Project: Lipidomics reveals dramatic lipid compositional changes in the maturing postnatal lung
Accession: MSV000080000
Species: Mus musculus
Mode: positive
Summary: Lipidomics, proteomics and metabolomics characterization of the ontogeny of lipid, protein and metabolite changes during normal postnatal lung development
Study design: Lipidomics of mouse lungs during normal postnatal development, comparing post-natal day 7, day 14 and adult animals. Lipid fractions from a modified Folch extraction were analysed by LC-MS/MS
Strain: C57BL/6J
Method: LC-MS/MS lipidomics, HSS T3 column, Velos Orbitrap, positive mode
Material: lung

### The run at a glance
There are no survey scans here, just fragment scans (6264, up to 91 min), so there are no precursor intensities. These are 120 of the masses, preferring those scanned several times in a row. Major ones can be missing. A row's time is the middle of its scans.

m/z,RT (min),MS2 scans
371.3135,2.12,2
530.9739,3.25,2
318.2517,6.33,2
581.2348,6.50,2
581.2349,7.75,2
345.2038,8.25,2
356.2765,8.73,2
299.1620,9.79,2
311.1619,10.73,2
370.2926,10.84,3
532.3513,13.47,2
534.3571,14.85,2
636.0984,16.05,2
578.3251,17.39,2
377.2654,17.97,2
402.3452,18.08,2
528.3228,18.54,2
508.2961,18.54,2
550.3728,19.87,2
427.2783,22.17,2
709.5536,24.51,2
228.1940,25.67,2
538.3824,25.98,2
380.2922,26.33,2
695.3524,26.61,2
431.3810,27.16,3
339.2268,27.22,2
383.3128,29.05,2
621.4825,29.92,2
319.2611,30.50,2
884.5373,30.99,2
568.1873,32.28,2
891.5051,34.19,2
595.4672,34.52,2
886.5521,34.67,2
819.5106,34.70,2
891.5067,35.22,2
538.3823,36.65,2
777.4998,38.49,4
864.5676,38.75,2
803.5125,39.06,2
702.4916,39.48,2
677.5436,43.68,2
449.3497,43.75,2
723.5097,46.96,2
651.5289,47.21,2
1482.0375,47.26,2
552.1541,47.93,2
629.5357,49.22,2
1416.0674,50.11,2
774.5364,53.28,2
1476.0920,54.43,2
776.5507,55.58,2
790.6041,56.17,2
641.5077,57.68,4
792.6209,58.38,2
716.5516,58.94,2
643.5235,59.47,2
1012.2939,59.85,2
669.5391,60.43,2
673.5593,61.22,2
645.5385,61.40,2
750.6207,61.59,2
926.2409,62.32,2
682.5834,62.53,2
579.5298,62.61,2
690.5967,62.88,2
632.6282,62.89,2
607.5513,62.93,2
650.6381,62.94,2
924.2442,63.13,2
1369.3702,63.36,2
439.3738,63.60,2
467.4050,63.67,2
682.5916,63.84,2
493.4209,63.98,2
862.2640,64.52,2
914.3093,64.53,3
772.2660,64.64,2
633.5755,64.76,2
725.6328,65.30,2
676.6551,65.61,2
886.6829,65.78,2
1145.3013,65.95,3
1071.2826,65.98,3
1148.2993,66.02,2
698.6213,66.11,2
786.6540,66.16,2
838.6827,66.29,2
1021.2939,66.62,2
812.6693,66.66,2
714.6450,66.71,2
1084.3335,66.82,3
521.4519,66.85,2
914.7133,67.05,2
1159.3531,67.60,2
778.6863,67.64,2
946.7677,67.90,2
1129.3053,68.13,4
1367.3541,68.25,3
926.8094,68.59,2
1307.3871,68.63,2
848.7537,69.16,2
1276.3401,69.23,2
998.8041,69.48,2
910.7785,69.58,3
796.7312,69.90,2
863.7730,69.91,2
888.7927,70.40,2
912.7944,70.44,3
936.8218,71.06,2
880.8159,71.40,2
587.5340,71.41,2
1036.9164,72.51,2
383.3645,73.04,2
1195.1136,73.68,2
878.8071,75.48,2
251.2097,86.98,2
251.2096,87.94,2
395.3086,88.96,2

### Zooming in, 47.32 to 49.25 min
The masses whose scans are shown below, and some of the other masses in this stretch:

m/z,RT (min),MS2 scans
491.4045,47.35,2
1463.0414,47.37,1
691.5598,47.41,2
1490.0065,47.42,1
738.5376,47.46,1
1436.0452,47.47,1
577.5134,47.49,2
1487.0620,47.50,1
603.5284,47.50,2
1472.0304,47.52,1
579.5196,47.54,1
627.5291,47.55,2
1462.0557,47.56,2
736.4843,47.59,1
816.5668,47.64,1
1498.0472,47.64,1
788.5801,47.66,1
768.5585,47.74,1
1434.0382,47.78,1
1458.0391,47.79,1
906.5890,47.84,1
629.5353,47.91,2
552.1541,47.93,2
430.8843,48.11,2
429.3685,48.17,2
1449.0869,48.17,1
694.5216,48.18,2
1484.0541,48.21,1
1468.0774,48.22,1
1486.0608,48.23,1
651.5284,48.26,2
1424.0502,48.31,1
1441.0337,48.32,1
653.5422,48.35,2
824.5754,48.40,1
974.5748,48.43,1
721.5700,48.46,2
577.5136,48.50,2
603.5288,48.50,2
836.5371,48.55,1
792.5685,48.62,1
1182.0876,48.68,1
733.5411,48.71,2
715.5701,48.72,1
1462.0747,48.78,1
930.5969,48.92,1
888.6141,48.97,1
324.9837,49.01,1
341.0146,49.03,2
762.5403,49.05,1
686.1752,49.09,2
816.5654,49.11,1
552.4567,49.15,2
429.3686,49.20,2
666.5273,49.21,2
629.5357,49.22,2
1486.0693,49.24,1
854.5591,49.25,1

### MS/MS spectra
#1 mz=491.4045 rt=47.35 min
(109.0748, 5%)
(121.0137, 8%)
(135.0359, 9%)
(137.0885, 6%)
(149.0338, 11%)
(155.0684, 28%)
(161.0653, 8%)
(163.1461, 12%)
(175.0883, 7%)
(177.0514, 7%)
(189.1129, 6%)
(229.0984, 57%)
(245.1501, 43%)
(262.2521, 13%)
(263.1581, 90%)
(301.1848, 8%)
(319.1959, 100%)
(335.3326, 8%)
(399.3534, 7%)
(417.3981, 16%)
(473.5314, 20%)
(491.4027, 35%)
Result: Ion formula C31H55O4+; adduct and structure open. A better scan would help confirm this. Some main peaks are unassigned, so the spectrum may be mixed.

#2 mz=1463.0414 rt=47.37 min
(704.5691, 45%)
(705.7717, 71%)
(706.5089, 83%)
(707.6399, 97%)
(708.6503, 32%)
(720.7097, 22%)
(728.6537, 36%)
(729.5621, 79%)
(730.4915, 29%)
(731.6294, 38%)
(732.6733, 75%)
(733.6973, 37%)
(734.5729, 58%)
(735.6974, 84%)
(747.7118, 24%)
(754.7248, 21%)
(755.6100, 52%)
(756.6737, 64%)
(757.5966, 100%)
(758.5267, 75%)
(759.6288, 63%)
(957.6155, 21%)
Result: Tentative composition C76H154NO20P2+. This ion alone may not settle the call. Some main peaks are unassigned, so the spectrum may be mixed.

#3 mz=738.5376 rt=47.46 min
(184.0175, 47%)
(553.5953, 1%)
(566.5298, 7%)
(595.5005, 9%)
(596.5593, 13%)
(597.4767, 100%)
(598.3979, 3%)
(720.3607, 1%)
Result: Tentative composition C42H77NO7P+. A better scan would help confirm this. Confidence 0.69.
Assigned peaks: 595.5005: C33H72O6P+; 596.5593: C37H74NO4+

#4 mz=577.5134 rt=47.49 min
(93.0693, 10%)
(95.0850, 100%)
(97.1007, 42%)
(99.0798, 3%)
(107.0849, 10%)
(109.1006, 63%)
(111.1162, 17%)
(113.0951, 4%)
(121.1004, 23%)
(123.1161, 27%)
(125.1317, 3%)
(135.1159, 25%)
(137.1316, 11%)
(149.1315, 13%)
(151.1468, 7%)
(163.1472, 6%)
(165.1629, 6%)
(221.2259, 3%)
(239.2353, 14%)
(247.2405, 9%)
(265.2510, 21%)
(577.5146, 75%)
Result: Ion formula C37H69O4+; adduct and structure open. Confidence 1.00. Likely class: Glycerolipids.
Assigned peaks: 93.0693: C7H9+; 95.0850: C7H11+; 97.1007: C7H13+; 107.0849: C8H11+; 109.1006: C8H13+; 111.1162: C8H15+; 121.1004: C9H13+; 123.1161: C9H15+; 135.1159: C10H15+; 137.1316: C10H17+; 149.1315: C11H17+; 151.1468: C11H19+; 163.1472: C12H19+; 165.1629: C12H21+; 239.2353: C16H31O+; 247.2405: C18H31+; 265.2510: C18H33O+; 577.5146: C37H69O4+ precursor

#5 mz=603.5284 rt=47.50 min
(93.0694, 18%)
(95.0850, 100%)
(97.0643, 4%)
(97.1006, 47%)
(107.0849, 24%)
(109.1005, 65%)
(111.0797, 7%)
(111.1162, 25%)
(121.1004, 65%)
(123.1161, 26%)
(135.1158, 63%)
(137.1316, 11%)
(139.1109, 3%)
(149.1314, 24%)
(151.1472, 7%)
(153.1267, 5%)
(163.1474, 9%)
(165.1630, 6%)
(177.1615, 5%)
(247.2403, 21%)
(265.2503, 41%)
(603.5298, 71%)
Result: C39H71O4+; most likely C39H72O5 as [M+H-H2O]+. No structure assigned. Confidence 0.96.
Assigned peaks: 93.0694: C7H9+; 95.0850: C7H11+; 97.1006: C7H13+; 107.0849: C8H11+; 109.1005: C8H13+; 111.0797: C7H11O+; 111.1162: C8H15+; 121.1004: C9H13+; 123.1161: C9H15+; 135.1158: C10H15+; 137.1316: C10H17+; 149.1314: C11H17+; 151.1472: C11H19+; 153.1267: C10H17O+; 163.1474: C12H19+; 165.1630: C12H21+; 247.2403: C18H31+; 265.2503: C18H33O+; 603.5298: C39H71O4+ precursor

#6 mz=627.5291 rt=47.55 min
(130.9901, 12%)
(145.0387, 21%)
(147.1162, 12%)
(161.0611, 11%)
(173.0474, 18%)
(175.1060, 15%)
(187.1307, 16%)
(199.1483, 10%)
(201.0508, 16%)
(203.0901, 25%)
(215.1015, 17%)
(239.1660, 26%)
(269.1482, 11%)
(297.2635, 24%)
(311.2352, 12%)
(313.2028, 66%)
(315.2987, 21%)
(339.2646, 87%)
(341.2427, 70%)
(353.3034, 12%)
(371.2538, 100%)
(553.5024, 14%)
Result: Ion formula C41H71O4+; adduct and structure open. A better scan would help confirm this. Some main peaks are unassigned, so the spectrum may be mixed.

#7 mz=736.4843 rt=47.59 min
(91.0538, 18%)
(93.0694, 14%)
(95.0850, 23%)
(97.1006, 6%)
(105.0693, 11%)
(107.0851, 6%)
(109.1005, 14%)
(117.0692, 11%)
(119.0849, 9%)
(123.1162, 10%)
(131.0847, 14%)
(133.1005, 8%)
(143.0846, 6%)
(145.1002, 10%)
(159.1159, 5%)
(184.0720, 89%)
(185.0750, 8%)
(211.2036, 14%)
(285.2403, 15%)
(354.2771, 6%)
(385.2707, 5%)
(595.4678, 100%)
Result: Ion formula C41H71NO8P+; adduct and structure open. Confidence 1.00.
Assigned peaks: 91.0538: C7H7+; 93.0694: C7H9+; 95.0850: C7H11+; 97.1006: C7H13+; 105.0693: C8H9+; 107.0851: C8H11+; 109.1005: C8H13+; 117.0692: C9H9+; 119.0849: C9H11+; 123.1162: C9H15+; 131.0847: C10H11+; 133.1005: C10H13+; 143.0846: C11H11+; 145.1002: C11H13+; 159.1159: C12H15+; 184.0720: C5H15NO4P+; 211.2036: C14H27O+; 285.2403: C17H33O3+; 354.2771: C24H36NO+; 595.4678: C39H63O4+

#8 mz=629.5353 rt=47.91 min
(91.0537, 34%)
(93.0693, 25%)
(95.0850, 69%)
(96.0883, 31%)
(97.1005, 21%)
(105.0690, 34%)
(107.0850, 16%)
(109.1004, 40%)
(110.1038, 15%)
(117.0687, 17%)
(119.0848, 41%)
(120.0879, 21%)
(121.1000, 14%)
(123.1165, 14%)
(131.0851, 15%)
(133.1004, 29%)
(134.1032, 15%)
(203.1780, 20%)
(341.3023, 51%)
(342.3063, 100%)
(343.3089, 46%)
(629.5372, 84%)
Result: Low-mass fragments fit 133.1004 C10H13+, 131.0851 C10H11+, 123.1165 C9H15+, 121.1000 C9H13+, 119.0848 C9H11+, 117.0687 C9H9+, 109.1004 C8H13+, 107.0850 C8H11+, 105.0690 C8H9+, 97.1005 C7H13+, 95.0850 C7H11+, 93.0693 C7H9+, 91.0537 C7H7+.

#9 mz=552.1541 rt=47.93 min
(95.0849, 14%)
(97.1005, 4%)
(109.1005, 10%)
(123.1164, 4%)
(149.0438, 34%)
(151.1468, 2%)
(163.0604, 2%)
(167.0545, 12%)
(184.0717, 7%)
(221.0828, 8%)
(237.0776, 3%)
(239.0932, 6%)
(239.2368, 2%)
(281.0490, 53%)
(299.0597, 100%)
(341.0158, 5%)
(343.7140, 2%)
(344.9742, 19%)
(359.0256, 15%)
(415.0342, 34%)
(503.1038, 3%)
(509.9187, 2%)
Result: Low-mass fragments fit 109.1005 C8H13+, 95.0849 C7H11+.

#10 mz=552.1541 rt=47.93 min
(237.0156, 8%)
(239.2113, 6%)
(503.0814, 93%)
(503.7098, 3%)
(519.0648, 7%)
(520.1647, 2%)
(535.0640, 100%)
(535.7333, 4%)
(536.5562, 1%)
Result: Likely siloxane background ion. A better scan would help confirm this. Confidence 0.93.

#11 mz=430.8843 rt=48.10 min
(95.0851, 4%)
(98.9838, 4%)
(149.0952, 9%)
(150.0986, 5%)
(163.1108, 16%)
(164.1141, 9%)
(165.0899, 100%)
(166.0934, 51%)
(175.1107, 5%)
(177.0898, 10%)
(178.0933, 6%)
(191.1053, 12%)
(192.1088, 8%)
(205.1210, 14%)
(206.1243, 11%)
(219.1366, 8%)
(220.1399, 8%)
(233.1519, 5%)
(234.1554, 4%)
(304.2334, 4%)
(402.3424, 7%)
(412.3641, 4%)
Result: Low-mass fragments fit 163.1108 C11H15O+, 149.0952 C10H13O+.

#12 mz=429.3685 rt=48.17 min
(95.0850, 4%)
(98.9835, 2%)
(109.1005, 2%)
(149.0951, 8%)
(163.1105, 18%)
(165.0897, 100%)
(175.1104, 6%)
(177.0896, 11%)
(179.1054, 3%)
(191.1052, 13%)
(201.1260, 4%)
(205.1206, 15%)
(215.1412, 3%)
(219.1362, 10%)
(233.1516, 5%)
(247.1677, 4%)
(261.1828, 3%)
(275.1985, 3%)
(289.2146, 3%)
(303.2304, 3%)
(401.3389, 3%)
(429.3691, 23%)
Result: Ion formula C29H49O2+; adduct and structure open. Confidence 0.99.
Assigned peaks: 149.0951: C10H13O+; 163.1105: C11H15O+; 165.0897: C10H13O2+; 175.1104: C12H15O+; 177.0896: C11H13O2+; 191.1052: C12H15O2+; 205.1206: C13H17O2+; 219.1362: C14H19O2+; 233.1516: C15H21O2+; 429.3691: C29H49O2+ precursor

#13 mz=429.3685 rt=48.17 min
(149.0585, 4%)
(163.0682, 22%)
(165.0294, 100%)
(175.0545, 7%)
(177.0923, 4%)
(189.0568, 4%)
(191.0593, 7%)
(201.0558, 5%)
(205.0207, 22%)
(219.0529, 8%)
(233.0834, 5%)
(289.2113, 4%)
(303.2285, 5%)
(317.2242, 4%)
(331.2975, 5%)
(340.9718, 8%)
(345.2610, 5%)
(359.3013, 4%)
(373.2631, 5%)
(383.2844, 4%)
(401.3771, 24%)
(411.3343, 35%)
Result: Ion formula C29H49O2+; adduct and structure open. A better scan would help confirm this. Some main peaks are unassigned, so the spectrum may be mixed.

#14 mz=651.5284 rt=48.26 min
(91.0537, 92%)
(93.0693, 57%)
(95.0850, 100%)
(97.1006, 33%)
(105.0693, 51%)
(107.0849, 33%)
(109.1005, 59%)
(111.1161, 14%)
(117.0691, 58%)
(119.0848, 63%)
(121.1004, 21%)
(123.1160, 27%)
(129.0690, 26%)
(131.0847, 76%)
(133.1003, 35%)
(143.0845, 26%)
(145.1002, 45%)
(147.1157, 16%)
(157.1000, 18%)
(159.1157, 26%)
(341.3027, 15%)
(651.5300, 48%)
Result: C43H71O4+; most likely C43H72O5 as [M+H-H2O]+. No structure assigned. Confidence 0.95.
Assigned peaks: 91.0537: C7H7+; 93.0693: C7H9+; 95.0850: C7H11+; 97.1006: C7H13+; 105.0693: C8H9+; 107.0849: C8H11+; 109.1005: C8H13+; 111.1161: C8H15+; 117.0691: C9H9+; 119.0848: C9H11+; 121.1004: C9H13+; 123.1160: C9H15+; 129.0690: C10H9+; 131.0847: C10H11+; 133.1003: C10H13+; 143.0845: C11H11+; 145.1002: C11H13+; 147.1157: C11H15+; 157.1000: C12H13+; 159.1157: C12H15+; 341.3027: C21H41O3+; 651.5300: C43H71O4+ precursor

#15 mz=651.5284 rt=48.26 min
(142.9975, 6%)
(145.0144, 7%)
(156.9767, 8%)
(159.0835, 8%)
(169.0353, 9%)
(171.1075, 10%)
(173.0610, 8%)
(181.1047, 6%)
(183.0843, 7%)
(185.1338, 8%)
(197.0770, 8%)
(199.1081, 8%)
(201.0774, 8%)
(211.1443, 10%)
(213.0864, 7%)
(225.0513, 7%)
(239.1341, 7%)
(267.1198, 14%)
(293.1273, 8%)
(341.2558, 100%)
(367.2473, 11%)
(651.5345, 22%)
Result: Ion formula C43H71O4+; adduct and structure open. A better scan would help confirm this. Some main peaks are unassigned, so the spectrum may be mixed.

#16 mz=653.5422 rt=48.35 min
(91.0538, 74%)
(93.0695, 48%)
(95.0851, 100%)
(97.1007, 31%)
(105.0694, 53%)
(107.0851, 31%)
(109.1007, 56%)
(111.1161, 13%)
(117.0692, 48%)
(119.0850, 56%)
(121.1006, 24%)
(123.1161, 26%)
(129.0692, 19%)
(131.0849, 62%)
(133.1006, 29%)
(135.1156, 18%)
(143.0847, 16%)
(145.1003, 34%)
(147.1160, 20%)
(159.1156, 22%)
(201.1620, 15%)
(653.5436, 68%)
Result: Ion formula C43H73O4+; adduct and structure open. Confidence 0.98. Likely class: Glycerolipids.
Assigned peaks: 91.0538: C7H7+; 93.0695: C7H9+; 95.0851: C7H11+; 97.1007: C7H13+; 105.0694: C8H9+; 107.0851: C8H11+; 109.1007: C8H13+; 111.1161: C8H15+; 117.0692: C9H9+; 119.0850: C9H11+; 121.1006: C9H13+; 123.1161: C9H15+; 129.0692: C10H9+; 131.0849: C10H11+; 133.1006: C10H13+; 135.1156: C10H15+; 143.0847: C11H11+; 145.1003: C11H13+; 147.1160: C11H15+; 159.1156: C12H15+; 201.1620: C15H21+; 653.5436: C43H73O4+ precursor

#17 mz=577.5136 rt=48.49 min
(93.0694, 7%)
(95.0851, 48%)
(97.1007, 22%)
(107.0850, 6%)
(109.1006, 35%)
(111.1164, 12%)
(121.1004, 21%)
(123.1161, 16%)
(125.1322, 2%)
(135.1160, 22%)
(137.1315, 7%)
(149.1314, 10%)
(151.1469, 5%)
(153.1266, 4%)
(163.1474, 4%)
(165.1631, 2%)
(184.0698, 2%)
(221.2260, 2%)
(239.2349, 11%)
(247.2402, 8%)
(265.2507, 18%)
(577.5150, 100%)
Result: Ion formula C37H69O4+; adduct and structure open. Confidence 1.00.
Assigned peaks: 93.0694: C7H9+; 95.0851: C7H11+; 97.1007: C7H13+; 107.0850: C8H11+; 109.1006: C8H13+; 111.1164: C8H15+; 121.1004: C9H13+; 123.1161: C9H15+; 125.1322: C9H17+; 135.1160: C10H15+; 137.1315: C10H17+; 149.1314: C11H17+; 151.1469: C11H19+; 153.1266: C10H17O+; 163.1474: C12H19+; 165.1631: C12H21+; 221.2260: C16H29+; 239.2349: C16H31O+; 247.2402: C18H31+; 265.2507: C18H33O+; 577.5150: C37H69O4+ precursor

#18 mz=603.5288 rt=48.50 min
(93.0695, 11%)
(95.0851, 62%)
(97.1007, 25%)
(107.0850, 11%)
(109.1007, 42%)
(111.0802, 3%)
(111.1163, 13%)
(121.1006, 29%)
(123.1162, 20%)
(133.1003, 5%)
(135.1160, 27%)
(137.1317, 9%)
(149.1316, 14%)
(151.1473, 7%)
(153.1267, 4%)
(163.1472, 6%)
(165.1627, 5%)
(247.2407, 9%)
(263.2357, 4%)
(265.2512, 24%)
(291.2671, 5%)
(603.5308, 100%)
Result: C39H71O4+; most likely C39H72O5 as [M+H-H2O]+. No structure assigned. Confidence 0.95.
Assigned peaks: 93.0695: C7H9+; 95.0851: C7H11+; 97.1007: C7H13+; 107.0850: C8H11+; 109.1007: C8H13+; 111.0802: C7H11O+; 111.1163: C8H15+; 121.1006: C9H13+; 123.1162: C9H15+; 133.1003: C10H13+; 135.1160: C10H15+; 137.1317: C10H17+; 149.1316: C11H17+; 151.1473: C11H19+; 153.1267: C10H17O+; 163.1472: C12H19+; 165.1627: C12H21+; 247.2407: C18H31+; 263.2357: C18H31O+; 265.2512: C18H33O+; 291.2671: C20H35O+; 603.5308: C39H71O4+ precursor

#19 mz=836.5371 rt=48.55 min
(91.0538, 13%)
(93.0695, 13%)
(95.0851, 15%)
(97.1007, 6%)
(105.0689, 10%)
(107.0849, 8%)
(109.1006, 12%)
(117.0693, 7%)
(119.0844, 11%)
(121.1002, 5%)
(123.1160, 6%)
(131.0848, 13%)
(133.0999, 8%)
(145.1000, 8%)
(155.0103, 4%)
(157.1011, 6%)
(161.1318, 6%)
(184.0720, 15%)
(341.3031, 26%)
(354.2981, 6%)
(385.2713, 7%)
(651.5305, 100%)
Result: Lipid: PS 40:6 (C46H78NO10P, [M+H]+).
Assigned peaks: 91.0538: C7H7+; 93.0695: C7H9+; 95.0851: C7H11+; 97.1007: C7H13+; 105.0689: C8H9+; 107.0849: C8H11+; 109.1006: C8H13+; 117.0693: C9H9+; 119.0844: C9H11+; 121.1002: C9H13+; 123.1160: C9H15+; 131.0848: C10H11+; 133.0999: C10H13+; 145.1000: C11H13+; 155.0103: C3H8O5P+; 157.1011: C12H13+; 161.1318: C12H17+; 341.3031: C21H41O3+; 354.2981: C21H40NO3+; 385.2713: C25H37O3+

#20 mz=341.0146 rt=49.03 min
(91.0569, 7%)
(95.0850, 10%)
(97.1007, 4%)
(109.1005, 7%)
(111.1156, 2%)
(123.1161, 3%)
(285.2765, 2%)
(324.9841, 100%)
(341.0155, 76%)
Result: Low-mass fragments fit 109.1005 C8H13+, 95.0850 C7H11+. Tentative formulas, best first: C10H13O11S+ 0.20.

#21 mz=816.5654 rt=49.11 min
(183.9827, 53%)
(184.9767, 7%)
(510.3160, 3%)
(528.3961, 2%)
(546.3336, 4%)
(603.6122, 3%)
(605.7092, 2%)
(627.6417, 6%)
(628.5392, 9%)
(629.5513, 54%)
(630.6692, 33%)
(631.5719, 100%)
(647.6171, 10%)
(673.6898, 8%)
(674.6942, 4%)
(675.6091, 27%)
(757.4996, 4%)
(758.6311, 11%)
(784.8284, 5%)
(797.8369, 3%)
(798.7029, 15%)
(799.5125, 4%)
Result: Tentative composition C44H83NO10P+.

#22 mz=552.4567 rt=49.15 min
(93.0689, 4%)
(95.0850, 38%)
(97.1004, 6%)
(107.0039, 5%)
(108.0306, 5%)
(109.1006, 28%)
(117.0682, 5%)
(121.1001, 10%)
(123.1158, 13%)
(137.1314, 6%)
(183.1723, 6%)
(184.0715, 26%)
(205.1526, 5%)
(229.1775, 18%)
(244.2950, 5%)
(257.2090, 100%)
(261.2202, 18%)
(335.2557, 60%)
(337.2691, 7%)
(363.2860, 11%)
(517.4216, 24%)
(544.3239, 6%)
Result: DG 12:0_18:3, C33H58O5, [M+NH4]+; diacylglycerol by its class-specific fragments. Double-bond positions are not determined.
Assigned peaks: 93.0689: C7H9+; 95.0850: C7H11+; 97.1004: C7H13+; 109.1006: C8H13+; 121.1001: C9H13+; 123.1158: C9H15+; 137.1314: C10H17+; 183.1723: C12H23O+; 229.1775: C13H25O3+; 257.2090: C15H29O3+; 261.2202: C18H29O+; 335.2557: C21H35O3+; 363.2860: C23H39O3+; 517.4216: C33H57O4+ (H2O + NH3 lost)

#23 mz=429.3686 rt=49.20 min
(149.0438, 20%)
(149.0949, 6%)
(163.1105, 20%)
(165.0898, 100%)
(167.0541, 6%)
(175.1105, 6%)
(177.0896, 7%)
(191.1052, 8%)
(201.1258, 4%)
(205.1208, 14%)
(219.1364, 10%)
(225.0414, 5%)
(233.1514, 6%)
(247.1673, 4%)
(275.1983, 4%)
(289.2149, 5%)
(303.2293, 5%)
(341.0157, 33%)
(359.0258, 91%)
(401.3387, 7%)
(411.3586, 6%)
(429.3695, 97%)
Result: Ion formula C29H49O2+; adduct and structure open. Confidence 0.93.
Assigned peaks: 149.0949: C10H13O+; 163.1105: C11H15O+; 165.0898: C10H13O2+; 175.1105: C12H15O+; 177.0896: C11H13O2+; 191.1052: C12H15O2+; 205.1208: C13H17O2+; 219.1364: C14H19O2+; 233.1514: C15H21O2+; 275.1983: C18H27O2+; 289.2149: C19H29O2+; 303.2293: C20H31O2+; 401.3387: C27H45O2+ (C2H4 lost); 411.3586: C29H47O+ (H2O lost); 429.3695: C29H49O2+ precursor

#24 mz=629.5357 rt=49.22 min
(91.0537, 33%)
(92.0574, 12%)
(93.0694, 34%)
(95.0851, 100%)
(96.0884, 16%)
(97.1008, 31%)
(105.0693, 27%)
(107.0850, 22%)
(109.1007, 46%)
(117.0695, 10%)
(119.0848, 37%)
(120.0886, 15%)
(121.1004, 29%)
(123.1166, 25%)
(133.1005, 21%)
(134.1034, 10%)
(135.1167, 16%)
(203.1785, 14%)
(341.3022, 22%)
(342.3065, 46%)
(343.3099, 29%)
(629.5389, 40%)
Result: Low-mass fragments fit 135.1167 C10H15+, 133.1005 C10H13+, 123.1166 C9H15+, 121.1004 C9H13+, 119.0848 C9H11+, 117.0695 C9H9+, 109.1007 C8H13+, 107.0850 C8H11+, 105.0693 C8H9+, 97.1008 C7H13+, 95.0851 C7H11+, 93.0694 C7H9+, 91.0537 C7H7+.

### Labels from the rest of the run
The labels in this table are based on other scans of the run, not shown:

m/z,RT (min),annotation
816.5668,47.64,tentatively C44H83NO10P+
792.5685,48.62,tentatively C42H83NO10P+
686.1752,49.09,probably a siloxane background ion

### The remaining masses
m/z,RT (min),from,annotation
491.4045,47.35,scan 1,probably C31H55O4+ (the spectrum may be mixed)
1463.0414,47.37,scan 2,tentatively C76H154NO20P2+ (the spectrum may be mixed)
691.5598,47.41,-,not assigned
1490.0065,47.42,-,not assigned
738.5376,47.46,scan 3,tentatively C42H77NO7P+
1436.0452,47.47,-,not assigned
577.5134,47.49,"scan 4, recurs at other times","C37H69O4+ (perhaps background, or a peak's tail)"
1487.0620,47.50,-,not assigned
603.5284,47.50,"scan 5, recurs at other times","probably C39H72O5 [M+H-H2O]+ (perhaps background, or a peak's tail)"
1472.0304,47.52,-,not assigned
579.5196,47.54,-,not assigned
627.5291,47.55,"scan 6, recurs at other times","probably C41H71O4+ (the spectrum may be mixed) (perhaps background, or a peak's tail)"
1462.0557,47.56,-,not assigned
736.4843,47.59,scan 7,C41H71NO8P+
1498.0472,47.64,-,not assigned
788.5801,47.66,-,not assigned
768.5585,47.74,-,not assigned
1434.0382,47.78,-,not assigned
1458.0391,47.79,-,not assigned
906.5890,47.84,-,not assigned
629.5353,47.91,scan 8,not assigned
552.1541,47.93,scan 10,probably a siloxane background ion
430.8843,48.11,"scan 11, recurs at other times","not assigned (perhaps background, or a peak's tail)"
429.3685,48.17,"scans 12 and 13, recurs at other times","C29H49O2+ (perhaps background, or a peak's tail)"
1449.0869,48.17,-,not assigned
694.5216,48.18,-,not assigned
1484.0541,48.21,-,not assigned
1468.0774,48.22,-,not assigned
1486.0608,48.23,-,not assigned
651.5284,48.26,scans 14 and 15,probably C43H72O5 [M+H-H2O]+
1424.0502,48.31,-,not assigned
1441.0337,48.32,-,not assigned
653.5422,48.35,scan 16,C43H73O4+
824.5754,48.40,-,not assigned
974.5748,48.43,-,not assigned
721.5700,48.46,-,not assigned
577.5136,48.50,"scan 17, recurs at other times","C37H69O4+ (perhaps background, or a peak's tail)"
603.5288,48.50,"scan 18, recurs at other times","probably C39H72O5 [M+H-H2O]+ (perhaps background, or a peak's tail)"
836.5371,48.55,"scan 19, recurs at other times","PS 40:6, C46H78NO10P [M+H]+ (perhaps background, or a peak's tail)"
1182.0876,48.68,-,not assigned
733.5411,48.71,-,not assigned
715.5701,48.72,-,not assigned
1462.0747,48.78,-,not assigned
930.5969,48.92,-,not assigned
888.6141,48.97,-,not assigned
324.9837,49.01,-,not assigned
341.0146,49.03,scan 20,not assigned
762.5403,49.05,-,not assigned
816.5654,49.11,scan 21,tentatively C44H83NO10P+
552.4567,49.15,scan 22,"DG 12:0_18:3, C33H58O5 [M+NH4]+"
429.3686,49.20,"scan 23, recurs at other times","C29H49O2+ (perhaps background, or a peak's tail)"
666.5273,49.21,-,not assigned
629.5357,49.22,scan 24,not assigned
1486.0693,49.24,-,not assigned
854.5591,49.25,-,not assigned